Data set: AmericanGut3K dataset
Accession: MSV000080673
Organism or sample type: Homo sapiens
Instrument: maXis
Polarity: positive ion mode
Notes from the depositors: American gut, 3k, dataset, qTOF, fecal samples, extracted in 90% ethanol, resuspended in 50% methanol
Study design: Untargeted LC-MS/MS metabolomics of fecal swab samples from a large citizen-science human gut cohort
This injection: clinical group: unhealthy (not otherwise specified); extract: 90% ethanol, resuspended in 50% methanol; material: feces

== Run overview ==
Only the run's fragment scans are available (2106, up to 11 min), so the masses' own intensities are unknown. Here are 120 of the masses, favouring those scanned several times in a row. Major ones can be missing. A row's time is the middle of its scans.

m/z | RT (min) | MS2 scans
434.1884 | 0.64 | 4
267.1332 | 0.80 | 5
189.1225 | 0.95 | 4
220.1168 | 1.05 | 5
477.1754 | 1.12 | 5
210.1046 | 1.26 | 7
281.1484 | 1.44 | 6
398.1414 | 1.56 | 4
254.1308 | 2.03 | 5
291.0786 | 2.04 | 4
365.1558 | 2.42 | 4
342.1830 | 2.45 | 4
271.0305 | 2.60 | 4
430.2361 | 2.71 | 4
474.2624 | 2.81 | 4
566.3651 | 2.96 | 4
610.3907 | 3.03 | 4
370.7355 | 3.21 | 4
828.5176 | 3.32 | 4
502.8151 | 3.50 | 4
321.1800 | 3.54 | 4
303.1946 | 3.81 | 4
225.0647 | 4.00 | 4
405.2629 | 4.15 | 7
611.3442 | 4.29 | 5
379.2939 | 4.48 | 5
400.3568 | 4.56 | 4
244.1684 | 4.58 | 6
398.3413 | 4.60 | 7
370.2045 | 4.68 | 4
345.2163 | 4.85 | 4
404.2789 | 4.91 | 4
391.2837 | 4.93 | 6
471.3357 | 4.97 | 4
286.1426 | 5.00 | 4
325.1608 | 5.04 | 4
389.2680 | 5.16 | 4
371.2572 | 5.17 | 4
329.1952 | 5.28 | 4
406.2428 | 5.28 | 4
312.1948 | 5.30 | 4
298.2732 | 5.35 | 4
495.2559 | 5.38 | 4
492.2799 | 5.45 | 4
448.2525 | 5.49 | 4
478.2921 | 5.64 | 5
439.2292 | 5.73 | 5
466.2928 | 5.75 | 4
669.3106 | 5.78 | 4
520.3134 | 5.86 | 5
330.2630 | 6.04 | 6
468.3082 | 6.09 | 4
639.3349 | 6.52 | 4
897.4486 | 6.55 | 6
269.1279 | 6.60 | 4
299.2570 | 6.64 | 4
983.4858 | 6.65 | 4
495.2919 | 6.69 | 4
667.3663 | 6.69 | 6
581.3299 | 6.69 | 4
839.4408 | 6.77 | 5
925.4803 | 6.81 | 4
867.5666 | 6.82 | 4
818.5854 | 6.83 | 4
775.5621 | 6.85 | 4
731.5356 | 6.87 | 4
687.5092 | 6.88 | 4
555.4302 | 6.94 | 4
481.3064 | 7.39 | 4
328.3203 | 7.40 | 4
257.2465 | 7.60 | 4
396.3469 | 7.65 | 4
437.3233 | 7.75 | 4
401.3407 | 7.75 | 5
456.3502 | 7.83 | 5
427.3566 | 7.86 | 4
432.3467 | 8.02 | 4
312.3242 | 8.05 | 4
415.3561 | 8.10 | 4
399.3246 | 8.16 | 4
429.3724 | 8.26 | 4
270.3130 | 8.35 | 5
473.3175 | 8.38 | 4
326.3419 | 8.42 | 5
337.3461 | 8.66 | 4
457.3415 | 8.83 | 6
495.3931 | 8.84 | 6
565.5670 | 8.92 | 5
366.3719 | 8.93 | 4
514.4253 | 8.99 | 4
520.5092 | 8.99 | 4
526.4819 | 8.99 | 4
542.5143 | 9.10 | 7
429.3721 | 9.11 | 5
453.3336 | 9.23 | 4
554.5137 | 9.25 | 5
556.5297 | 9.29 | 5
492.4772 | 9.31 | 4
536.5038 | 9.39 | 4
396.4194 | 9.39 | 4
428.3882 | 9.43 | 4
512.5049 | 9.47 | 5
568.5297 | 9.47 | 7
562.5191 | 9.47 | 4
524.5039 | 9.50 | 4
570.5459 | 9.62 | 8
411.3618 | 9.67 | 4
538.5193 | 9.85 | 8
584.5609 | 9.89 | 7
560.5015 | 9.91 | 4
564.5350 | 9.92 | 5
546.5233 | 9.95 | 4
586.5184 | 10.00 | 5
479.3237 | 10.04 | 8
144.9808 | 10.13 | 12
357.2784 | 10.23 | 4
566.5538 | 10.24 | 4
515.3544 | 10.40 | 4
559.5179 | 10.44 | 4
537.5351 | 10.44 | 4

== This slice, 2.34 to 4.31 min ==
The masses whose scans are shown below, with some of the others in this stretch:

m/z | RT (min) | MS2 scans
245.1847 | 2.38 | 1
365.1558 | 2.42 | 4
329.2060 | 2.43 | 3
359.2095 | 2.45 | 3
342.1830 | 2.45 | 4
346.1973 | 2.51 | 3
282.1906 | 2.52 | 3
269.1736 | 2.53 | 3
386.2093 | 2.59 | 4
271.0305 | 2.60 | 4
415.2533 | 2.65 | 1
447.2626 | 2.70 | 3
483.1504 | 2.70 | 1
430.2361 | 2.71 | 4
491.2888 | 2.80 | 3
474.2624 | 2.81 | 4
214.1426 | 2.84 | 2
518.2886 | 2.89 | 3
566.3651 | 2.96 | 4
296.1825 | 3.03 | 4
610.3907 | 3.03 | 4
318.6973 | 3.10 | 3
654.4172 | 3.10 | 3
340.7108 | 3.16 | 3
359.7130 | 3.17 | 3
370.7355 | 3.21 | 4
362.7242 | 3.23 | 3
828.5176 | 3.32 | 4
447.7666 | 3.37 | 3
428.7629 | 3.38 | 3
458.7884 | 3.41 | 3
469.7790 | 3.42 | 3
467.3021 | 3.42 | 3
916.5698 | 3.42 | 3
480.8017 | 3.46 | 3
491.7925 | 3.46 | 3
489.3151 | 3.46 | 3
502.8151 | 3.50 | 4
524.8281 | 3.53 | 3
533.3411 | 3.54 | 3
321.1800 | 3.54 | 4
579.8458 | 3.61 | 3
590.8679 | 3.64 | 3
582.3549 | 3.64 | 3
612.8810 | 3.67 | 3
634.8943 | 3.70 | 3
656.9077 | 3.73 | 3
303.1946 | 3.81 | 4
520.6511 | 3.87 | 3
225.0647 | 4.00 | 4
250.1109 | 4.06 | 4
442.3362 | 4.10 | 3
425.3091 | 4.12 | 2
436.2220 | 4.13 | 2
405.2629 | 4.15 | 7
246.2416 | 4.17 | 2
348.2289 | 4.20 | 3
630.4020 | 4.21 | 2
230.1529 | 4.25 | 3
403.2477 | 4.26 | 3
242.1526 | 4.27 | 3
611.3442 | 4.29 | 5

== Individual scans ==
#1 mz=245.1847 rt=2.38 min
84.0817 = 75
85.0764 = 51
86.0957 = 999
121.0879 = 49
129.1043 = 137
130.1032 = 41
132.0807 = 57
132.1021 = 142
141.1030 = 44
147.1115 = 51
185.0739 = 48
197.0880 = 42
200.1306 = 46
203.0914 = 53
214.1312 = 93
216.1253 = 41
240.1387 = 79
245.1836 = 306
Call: Ion C12H25N2O3+, likely [M+H]+ of C12H24N2O3; structure open. Confidence 0.90. Likely class: Carboxylic acids and derivatives.
Annotated peaks: 245.1836 C12H25N2O3+ precursor; 147.1115 C6H15N2O2+ (loss of C6H10O); 132.1021 C6H14NO2+ (loss of C6H11NO); 132.0807 C9H10N+; 86.0957 C5H12N+ (loss of C7H13NO3); 85.0764 C4H9N2+ (loss of C8H16O3)
Ranked candidates for C12H24N2O3 [M+H]+: 0.10 Leucylleucine, CC(C)CC(N)C(=O)NC(CC(C)C)C(=O)O; 0.06 H-Leu-Ile-OH, CCC(C)C(NC(=O)C(N)CC(C)C)C(=O)O; 0.84 something else

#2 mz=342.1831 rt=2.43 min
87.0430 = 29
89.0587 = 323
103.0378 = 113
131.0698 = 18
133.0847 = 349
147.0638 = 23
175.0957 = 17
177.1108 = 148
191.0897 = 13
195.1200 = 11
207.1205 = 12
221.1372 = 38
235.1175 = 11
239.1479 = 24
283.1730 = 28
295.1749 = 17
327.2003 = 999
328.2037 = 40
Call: Probably not a sample metabolite as such: magnesium adduct ion, MgC18H28N3S+. Confidence 0.64.

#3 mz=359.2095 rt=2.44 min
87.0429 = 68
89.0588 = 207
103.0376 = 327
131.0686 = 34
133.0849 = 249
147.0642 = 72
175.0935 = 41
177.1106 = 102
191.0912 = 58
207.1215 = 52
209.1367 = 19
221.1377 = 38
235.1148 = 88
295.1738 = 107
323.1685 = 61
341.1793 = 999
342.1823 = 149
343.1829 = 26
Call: Probably not a sample metabolite as such: magnesium adduct ion, MgC17H35O4S+. Confidence 0.81.

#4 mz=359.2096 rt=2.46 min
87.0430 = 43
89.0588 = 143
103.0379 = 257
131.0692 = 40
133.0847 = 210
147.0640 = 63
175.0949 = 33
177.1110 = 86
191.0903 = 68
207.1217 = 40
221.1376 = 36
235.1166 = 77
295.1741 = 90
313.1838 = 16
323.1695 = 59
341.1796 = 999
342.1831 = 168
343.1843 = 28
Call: Probably not a sample metabolite as such: magnesium adduct ion, MgC17H35O4S+. Confidence 0.81.

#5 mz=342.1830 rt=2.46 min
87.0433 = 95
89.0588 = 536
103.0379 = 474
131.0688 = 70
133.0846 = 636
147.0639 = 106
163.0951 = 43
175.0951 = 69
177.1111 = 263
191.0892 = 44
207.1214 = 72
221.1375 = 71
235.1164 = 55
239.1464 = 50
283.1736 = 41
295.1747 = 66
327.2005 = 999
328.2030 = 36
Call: Probably not a sample metabolite as such: magnesium adduct ion, MgC18H28N3S+. Confidence 0.64.

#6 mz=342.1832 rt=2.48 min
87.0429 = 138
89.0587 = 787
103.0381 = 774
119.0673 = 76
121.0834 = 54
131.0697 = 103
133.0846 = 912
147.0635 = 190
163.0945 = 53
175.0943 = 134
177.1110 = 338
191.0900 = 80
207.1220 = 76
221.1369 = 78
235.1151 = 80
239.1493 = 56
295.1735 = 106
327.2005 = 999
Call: Probably not a sample metabolite as such: magnesium adduct ion, MgC18H28N3S+. Confidence 0.64.

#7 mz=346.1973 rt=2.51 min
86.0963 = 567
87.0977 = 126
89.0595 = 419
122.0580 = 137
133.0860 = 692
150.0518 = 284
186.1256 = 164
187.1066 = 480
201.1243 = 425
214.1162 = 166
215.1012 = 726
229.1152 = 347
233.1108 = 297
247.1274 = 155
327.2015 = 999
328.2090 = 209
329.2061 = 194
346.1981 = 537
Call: Ion C15H28N3O6+, likely [M+H]+ of C15H27N3O6; structure open. A better scan would help confirm this. Confidence 0.79.
Annotated peaks: 346.1981 C15H28N3O6+ precursor; 247.1274 C10H19N2O5+ (loss of C5H9NO); 233.1108 C9H17N2O5+ (loss of C6H11NO); 229.1152 C10H17N2O4+ (loss of C5H11NO2); 215.1012 C9H15N2O4+ (loss of C6H13NO2); 214.1162 C9H16N3O3+ (loss of C6H12O3); 187.1066 C8H15N2O3+ (loss of C7H13NO3); 186.1256 C13H16N+; 133.0860 C6H13O3+; 122.0580 C7H8NO+; 89.0595 C4H9O2+; 86.0963 C5H12N+

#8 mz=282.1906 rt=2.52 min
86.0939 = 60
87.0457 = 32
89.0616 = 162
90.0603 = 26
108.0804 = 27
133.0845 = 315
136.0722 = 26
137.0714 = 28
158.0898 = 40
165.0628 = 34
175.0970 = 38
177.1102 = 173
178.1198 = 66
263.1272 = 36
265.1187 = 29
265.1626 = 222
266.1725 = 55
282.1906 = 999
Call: Tentative composition C12H28NO6+. A better scan would help confirm this. Confidence 0.88.
Annotated peaks: 282.1906 C12H28NO6+ precursor; 265.1626 C12H25O6+ (loss of NH3); 178.1198 C11H16NO+; 177.1102 C8H17O4+ (loss of C4H11NO2); 133.0845 C6H13O3+ (loss of C6H15NO3); 108.0804 C7H10N+

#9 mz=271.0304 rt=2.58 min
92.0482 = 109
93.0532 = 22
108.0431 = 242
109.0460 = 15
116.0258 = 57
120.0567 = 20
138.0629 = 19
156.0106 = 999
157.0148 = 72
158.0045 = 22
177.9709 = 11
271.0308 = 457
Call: Level 2: sulfamethizole | C9H10N4O2S2 | [M+H]+ | Cc1nnc(NS(=O)(=O)c2ccc(N)cc2)s1.
Annotated peaks: 271.0308 C9H11N4O2S2+ precursor; 156.0106 C6H6NO2S+ (*S(=O)(=O)c1ccc(N)cc1); 116.0258 C3H6N3S+ (loss of C6H5NO2S); 108.0431 C6H6NO+ (loss of C3H5N3OS2); 92.0482 C6H6N+ (*c1ccc(N)cc1)

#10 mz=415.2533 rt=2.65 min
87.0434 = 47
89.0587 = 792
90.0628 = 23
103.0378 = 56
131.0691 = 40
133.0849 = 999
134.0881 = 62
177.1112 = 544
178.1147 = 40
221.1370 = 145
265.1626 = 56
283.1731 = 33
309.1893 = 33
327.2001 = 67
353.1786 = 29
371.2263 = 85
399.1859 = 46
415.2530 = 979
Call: Neutral formula C18H38O10 ([M+H]+); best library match Nonaethylene glycol, SMILES OCCOCCOCCOCCOCCOCCOCCOCCOCCO. (Organic oxygen compounds / Organooxygen compounds).
Annotated peaks: 415.2530 C18H39O10+ precursor; 371.2263 C16H35O9+ (loss of C2H4O); 327.2001 C14H31O8+ (*OCCOCCOCCOCCOCCOCCOCCO); 309.1893 C14H29O7+ (*CCOCCOCCOCCOCCOCCOCCO); 283.1731 C12H27O7+ (*OCCOCCOCCOCCOCCOCCO); 265.1626 C12H25O6+ (*CCOCCOCCOCCOCCOCCO); 221.1370 C10H21O5+ (*CCOCCOCCOCCOCCO); 177.1112 C8H17O4+ (*CCOCCOCCOCCO); 133.0849 C6H13O3+ (*CCOCCOCCO); 131.0691 C6H11O3+; 89.0587 C4H9O2+ (*CCOCCO); 87.0434 C4H7O2+

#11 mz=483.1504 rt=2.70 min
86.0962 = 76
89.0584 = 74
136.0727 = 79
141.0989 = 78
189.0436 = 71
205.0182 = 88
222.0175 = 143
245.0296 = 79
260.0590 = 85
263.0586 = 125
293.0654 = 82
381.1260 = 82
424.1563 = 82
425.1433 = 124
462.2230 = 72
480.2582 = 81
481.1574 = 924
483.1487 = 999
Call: By mass alone: 89.0584 C4H9O2+, 86.0962 C5H12N+. No formula scored well. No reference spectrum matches.

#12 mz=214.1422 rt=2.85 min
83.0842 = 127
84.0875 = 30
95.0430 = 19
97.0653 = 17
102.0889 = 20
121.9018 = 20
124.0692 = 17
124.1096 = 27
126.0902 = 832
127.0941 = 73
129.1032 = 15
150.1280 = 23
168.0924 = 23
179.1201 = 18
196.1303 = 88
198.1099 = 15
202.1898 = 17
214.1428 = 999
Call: The ion is C11H20NO3+. Confidence 1.00.
Annotated peaks: 214.1428 C11H20NO3+ precursor; 196.1303 C11H18NO2+ (loss of H2O); 126.0902 C7H12NO+ (loss of C4H8O2); 83.0842 C6H11+ (loss of C5H9NO3)

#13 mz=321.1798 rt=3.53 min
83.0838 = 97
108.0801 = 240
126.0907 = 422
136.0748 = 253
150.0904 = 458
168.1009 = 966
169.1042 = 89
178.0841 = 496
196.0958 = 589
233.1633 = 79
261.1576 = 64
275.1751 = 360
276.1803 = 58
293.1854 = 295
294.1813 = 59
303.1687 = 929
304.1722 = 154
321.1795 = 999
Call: Ion C17H25N2O4+, likely [M+H]+ of C17H24N2O4; structure open. Confidence 0.91.
Annotated peaks: 321.1795 C17H25N2O4+ precursor; 303.1687 C17H23N2O3+ (loss of H2O); 293.1854 C16H25N2O3+ (loss of CO); 275.1751 C16H23N2O2+ (loss of CH2O2); 261.1576 C15H21N2O2+ (loss of C2H4O2); 233.1633 C14H21N2O+ (loss of C3H4O3); 196.0958 C10H14NO3+ (loss of C7H11NO); 178.0841 C10H12NO2+ (loss of C7H13NO2); 168.1009 C9H14NO2+ (loss of C8H11NO2); 150.0904 C9H12NO+ (loss of C8H13NO3); 136.0748 C8H10NO+ (loss of C9H15NO3); 126.0907 C7H12NO+ (loss of C10H13NO3); 108.0801 C7H10N+; 83.0838 C6H11+

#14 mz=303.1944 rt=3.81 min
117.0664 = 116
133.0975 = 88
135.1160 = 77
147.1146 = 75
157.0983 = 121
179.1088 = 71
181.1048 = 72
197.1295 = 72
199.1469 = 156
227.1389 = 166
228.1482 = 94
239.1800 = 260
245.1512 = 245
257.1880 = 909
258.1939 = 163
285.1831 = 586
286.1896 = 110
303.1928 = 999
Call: The ion is C19H27O3+. Confidence 0.99.
Annotated peaks: 303.1928 C19H27O3+ precursor; 285.1831 C19H25O2+ (loss of H2O); 257.1880 C18H25O+ (loss of CH2O2); 245.1512 C16H21O2+ (loss of C3H6O); 199.1469 C15H19+ (loss of C4H8O3); 197.1295 C15H17+ (loss of C4H10O3); 147.1146 C11H15+ (loss of C8H12O3); 135.1160 C10H15+ (loss of C9H12O3)

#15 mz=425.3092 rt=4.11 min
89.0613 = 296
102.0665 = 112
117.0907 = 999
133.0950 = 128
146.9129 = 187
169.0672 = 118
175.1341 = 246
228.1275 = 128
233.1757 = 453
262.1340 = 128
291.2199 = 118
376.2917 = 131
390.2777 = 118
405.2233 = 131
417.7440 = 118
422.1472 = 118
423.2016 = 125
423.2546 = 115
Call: Tentatively PPG (7), CC(O)COC(C)COC(C)COC(C)COC(C)COC(C)COC(C)CO (C21H44O8, [M+H]+).

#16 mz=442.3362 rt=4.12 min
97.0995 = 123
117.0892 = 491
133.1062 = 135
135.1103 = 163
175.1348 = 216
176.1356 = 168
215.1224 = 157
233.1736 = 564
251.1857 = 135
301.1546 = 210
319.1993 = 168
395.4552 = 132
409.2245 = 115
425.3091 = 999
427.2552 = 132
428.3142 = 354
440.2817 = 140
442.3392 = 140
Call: Elutes with scan 15, and the two masses fit one molecule, C21H44O8, as [M+H]+ there and [M+NH4]+ here. So this ion is probably C21H48NO8+.

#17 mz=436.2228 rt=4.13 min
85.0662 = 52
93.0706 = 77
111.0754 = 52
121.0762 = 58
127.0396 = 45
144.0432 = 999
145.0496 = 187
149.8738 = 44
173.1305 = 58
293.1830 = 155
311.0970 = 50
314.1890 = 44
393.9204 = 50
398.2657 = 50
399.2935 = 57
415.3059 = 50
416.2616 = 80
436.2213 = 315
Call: Ion C25H30N3O4+, likely [M+H]+ of C25H29N3O4; structure open. Confidence 0.84.
Annotated peaks: 436.2213 C25H30N3O4+ precursor; 314.1890 C23H24N+ (loss of C2H6N2O4); 293.1830 C16H25N2O3+ (loss of C9H5NO); 173.1305 C13H17+; 145.0496 C6H9O4+; 144.0432 C9H6NO+; 121.0762 C7H9N2+; 93.0706 C7H9+

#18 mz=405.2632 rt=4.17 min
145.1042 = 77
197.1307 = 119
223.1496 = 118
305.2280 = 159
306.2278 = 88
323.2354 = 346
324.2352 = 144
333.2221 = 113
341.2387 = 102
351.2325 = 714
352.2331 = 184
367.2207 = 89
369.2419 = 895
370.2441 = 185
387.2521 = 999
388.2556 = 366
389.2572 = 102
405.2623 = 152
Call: Ion C24H37O5+, likely [M+H]+ of C24H36O5; structure open. Confidence 0.78. Likely class: Steroids and steroid derivatives. A better scan would help confirm this.
Annotated peaks: 405.2623 C24H37O5+ precursor; 387.2521 C24H35O4+ (loss of H2O); 369.2419 C24H33O3+ (loss of 2 H2O); 323.2354 C23H31O+; 305.2280 C16H33O5+ (loss of C8H4); 197.1307 C15H17+

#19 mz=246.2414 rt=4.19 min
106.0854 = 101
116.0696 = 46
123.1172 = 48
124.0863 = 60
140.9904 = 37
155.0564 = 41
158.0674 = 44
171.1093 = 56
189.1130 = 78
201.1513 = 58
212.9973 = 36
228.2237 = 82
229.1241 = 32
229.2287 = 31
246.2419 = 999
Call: The ion is C14H32NO2+. A better scan would help confirm this.

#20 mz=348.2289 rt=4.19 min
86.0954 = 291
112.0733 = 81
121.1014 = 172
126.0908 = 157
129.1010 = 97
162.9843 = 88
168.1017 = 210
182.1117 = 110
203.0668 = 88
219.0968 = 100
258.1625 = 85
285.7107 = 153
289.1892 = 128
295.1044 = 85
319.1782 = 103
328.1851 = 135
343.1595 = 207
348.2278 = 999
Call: By mass alone: 121.1014 C9H13+, 86.0954 C5H12N+. Commonly read as 86.0954 (leucine or isoleucine immonium), though other structures fit. No formula scored well. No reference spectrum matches.

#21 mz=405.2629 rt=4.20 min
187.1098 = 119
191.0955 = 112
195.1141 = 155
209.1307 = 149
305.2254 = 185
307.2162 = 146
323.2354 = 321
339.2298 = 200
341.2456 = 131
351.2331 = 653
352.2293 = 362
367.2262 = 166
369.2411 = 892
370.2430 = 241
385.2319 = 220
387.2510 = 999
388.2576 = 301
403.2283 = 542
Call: Ion C24H37O5+, likely [M+H]+ of C24H36O5; structure open. Confidence 0.91. Likely class: Steroids and steroid derivatives.
Annotated peaks: 387.2510 C24H35O4+ (loss of H2O); 369.2411 C24H33O3+ (loss of 2 H2O); 341.2456 C23H33O2+ (loss of CH2O2 + H2O); 339.2298 C23H31O2+; 323.2354 C23H31O+; 305.2254 C23H29+; 209.1307 C16H17+; 195.1141 C15H15+; 187.1098 C13H15O+
Ranked candidates for C24H36O5 [M+H]+: 0.19 7beta-hydroxy-3,12-dioxo-5beta-cholan-24-oate, CC(CCC(=O)O)C1CCC2C3C(O)CC4CC(=O)CCC4(C)C3CC(=O)C12C; 0.05 3alpha-Hydroxy-1,7-dioxo-5beta-cholan-24-oic Acid, CC(CCC(=O)O)C1CCC2C3C(=O)CC4CC(O)CC(=O)C4(C)C3CCC12C; 0.05 6,7-diketolithocholic acid, CC(CCC(=O)O)C1CCC2C3C(=O)C(=O)C4CC(O)CCC4(C)C3CCC12C; 0.03 2beta,3beta-Dihydroxy-6-oxo-5alpha-chol-7-en-24-oic acid, CC(CCC(=O)O)C1CCC2C3=CC(=O)C4CC(O)C(O)CC4(C)C3CCC21C; 0.68 something else

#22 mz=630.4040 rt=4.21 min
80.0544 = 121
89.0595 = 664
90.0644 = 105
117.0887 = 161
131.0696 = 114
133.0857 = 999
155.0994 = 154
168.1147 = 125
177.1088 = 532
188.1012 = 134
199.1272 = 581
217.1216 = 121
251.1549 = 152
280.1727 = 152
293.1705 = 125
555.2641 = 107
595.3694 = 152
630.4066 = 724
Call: Tentative composition C29H60NO13+. A better scan would help confirm this.

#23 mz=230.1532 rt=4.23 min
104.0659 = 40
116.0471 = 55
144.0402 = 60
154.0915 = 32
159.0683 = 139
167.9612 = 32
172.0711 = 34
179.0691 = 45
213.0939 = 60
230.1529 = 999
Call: The ion is C15H20NO+. A better scan would help confirm this.

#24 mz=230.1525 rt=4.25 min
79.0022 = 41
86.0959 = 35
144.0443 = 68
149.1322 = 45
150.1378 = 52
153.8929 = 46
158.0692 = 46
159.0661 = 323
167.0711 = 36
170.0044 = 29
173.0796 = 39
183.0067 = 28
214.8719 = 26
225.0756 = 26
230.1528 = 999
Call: Ion C15H20NO+, likely [M+H]+ of C15H19NO; structure open. Confidence 0.79.
Annotated peaks: 230.1528 C15H20NO+ precursor; 149.1322 C11H17+ (loss of C4H3NO); 144.0443 C9H6NO+ (loss of C6H14); 86.0959 C5H12N+ (loss of C10H8O)
Ranked candidates for C15H19NO [M+H]+: 0.13 2-hexyl-1H-quinolin-4-one, CCCCCCc1cc(=O)c2ccccc2[nH]1 (in silico); 0.87 something else

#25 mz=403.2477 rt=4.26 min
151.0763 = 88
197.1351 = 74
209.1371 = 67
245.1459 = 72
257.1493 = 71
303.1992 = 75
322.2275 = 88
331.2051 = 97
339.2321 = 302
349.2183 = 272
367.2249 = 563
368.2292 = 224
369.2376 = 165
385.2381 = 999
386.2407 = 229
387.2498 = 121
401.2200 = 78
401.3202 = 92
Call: The ion is C24H35O5+. A better scan would help confirm this.

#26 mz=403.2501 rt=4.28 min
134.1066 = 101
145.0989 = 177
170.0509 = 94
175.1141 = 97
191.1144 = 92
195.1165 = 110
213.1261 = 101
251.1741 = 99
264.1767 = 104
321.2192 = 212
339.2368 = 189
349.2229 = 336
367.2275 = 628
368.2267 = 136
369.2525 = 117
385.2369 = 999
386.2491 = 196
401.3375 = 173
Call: The ion is C24H35O5+. A better scan would help confirm this.

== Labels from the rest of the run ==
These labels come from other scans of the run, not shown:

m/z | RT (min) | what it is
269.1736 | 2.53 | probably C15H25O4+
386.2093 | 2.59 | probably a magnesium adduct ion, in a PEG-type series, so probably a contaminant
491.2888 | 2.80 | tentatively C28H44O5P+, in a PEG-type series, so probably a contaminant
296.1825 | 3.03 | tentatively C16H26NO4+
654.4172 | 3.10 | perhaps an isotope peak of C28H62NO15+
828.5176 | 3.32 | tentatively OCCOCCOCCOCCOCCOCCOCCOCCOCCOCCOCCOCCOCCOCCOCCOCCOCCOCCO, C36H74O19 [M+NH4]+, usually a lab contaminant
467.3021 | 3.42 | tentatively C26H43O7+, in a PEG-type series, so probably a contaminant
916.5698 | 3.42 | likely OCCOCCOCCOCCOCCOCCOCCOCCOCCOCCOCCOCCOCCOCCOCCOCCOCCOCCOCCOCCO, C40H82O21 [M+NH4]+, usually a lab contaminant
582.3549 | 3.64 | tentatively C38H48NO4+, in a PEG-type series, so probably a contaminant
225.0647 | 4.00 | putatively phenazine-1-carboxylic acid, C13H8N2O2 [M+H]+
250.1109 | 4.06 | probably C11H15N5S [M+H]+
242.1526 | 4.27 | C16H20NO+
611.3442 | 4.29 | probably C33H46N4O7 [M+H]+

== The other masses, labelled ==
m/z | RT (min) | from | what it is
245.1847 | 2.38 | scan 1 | probably C12H24N2O3 [M+H]+
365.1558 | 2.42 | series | probably a PEG-type polymer or detergent, in a series 44.026 Da apart in neutral mass
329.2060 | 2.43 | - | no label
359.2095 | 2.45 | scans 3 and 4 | probably a magnesium adduct ion, in a PEG-type series, so probably a contaminant
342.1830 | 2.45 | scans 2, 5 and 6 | probably a magnesium adduct ion, in a PEG-type series, so probably a contaminant
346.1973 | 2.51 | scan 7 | probably C15H27N3O6 [M+H]+
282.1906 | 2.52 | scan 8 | tentatively C12H28NO6+
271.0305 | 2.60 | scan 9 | putatively sulfamethizole, C9H10N4O2S2 [M+H]+, often an added standard
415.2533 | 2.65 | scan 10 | putatively Nonaethylene glycol, C18H38O10 [M+H]+, usually a lab contaminant
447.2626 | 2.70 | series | probably a PEG-type polymer or detergent, in a series 44.026 Da apart in neutral mass
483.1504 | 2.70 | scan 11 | no label
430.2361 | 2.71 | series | probably a PEG-type polymer or detergent, in a series 44.026 Da apart in neutral mass
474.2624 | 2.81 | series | probably a PEG-type polymer or detergent, in a series 44.026 Da apart in neutral mass
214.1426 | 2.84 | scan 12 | C11H20NO3+
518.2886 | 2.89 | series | probably a PEG-type polymer or detergent, in a series 44.026 Da apart in neutral mass
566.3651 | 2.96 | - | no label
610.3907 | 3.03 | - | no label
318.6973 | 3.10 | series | probably a PEG-type polymer or detergent, in a series 44.026 Da apart in neutral mass
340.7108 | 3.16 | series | probably a PEG-type polymer or detergent, in a series 44.026 Da apart in neutral mass
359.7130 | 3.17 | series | probably a PEG-type polymer or detergent, in a series 44.026 Da apart in neutral mass
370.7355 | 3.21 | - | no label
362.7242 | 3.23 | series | probably a PEG-type polymer or detergent, in a series 44.026 Da apart in neutral mass
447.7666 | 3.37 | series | probably a PEG-type polymer or detergent, in a series 44.026 Da apart in neutral mass
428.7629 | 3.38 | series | probably a PEG-type polymer or detergent, in a series 44.026 Da apart in neutral mass
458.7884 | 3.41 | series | probably a PEG-type polymer or detergent, in a series 44.026 Da apart in neutral mass
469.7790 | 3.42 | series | probably a PEG-type polymer or detergent, in a series 44.026 Da apart in neutral mass
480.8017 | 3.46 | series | probably a PEG-type polymer or detergent, in a series 44.026 Da apart in neutral mass
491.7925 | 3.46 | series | probably a PEG-type polymer or detergent, in a series 44.026 Da apart in neutral mass
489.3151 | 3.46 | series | probably a PEG-type polymer or detergent, in a series 44.026 Da apart in neutral mass
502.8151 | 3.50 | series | probably a PEG-type polymer or detergent, in a series 44.026 Da apart in neutral mass
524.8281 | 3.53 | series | probably a PEG-type polymer or detergent, in a series 44.026 Da apart in neutral mass
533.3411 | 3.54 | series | probably a PEG-type polymer or detergent, in a series 44.026 Da apart in neutral mass
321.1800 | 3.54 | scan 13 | probably C17H24N2O4 [M+H]+
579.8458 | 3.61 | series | probably a PEG-type polymer or detergent, in a series 44.026 Da apart in neutral mass
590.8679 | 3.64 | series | probably a PEG-type polymer or detergent, in a series 44.026 Da apart in neutral mass
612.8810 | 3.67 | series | probably a PEG-type polymer or detergent, in a series 44.026 Da apart in neutral mass
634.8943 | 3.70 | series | probably a PEG-type polymer or detergent, in a series 44.026 Da apart in neutral mass
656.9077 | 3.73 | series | probably a PEG-type polymer or detergent, in a series 44.026 Da apart in neutral mass
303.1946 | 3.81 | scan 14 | C19H27O3+
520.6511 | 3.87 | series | probably a PEG-type polymer or detergent, in a series 44.026 Da apart in neutral mass
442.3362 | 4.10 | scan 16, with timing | probably [M+NH4]+ of the molecule that gives 425.3091 (tentatively PPG (7)), usually a lab contaminant
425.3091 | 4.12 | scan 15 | tentatively PPG (7), C21H44O8 [M+H]+, usually a lab contaminant
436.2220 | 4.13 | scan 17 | probably C25H29N3O4 [M+H]+
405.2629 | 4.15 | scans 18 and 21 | probably C24H36O5 [M+H]+
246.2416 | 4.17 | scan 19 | probably C14H32NO2+
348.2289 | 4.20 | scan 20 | no label
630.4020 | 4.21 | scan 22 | tentatively C29H60NO13+
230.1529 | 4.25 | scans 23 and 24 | probably C15H19NO [M+H]+
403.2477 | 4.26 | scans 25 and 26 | probably C24H35O5+

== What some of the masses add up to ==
- At 4.12 min, 2 masses probably come from one molecule, tentatively PPG (7) (C21H44O8), usually a lab contaminant: 425.3091 [M+H]+ and 442.3362 [M+NH4]+.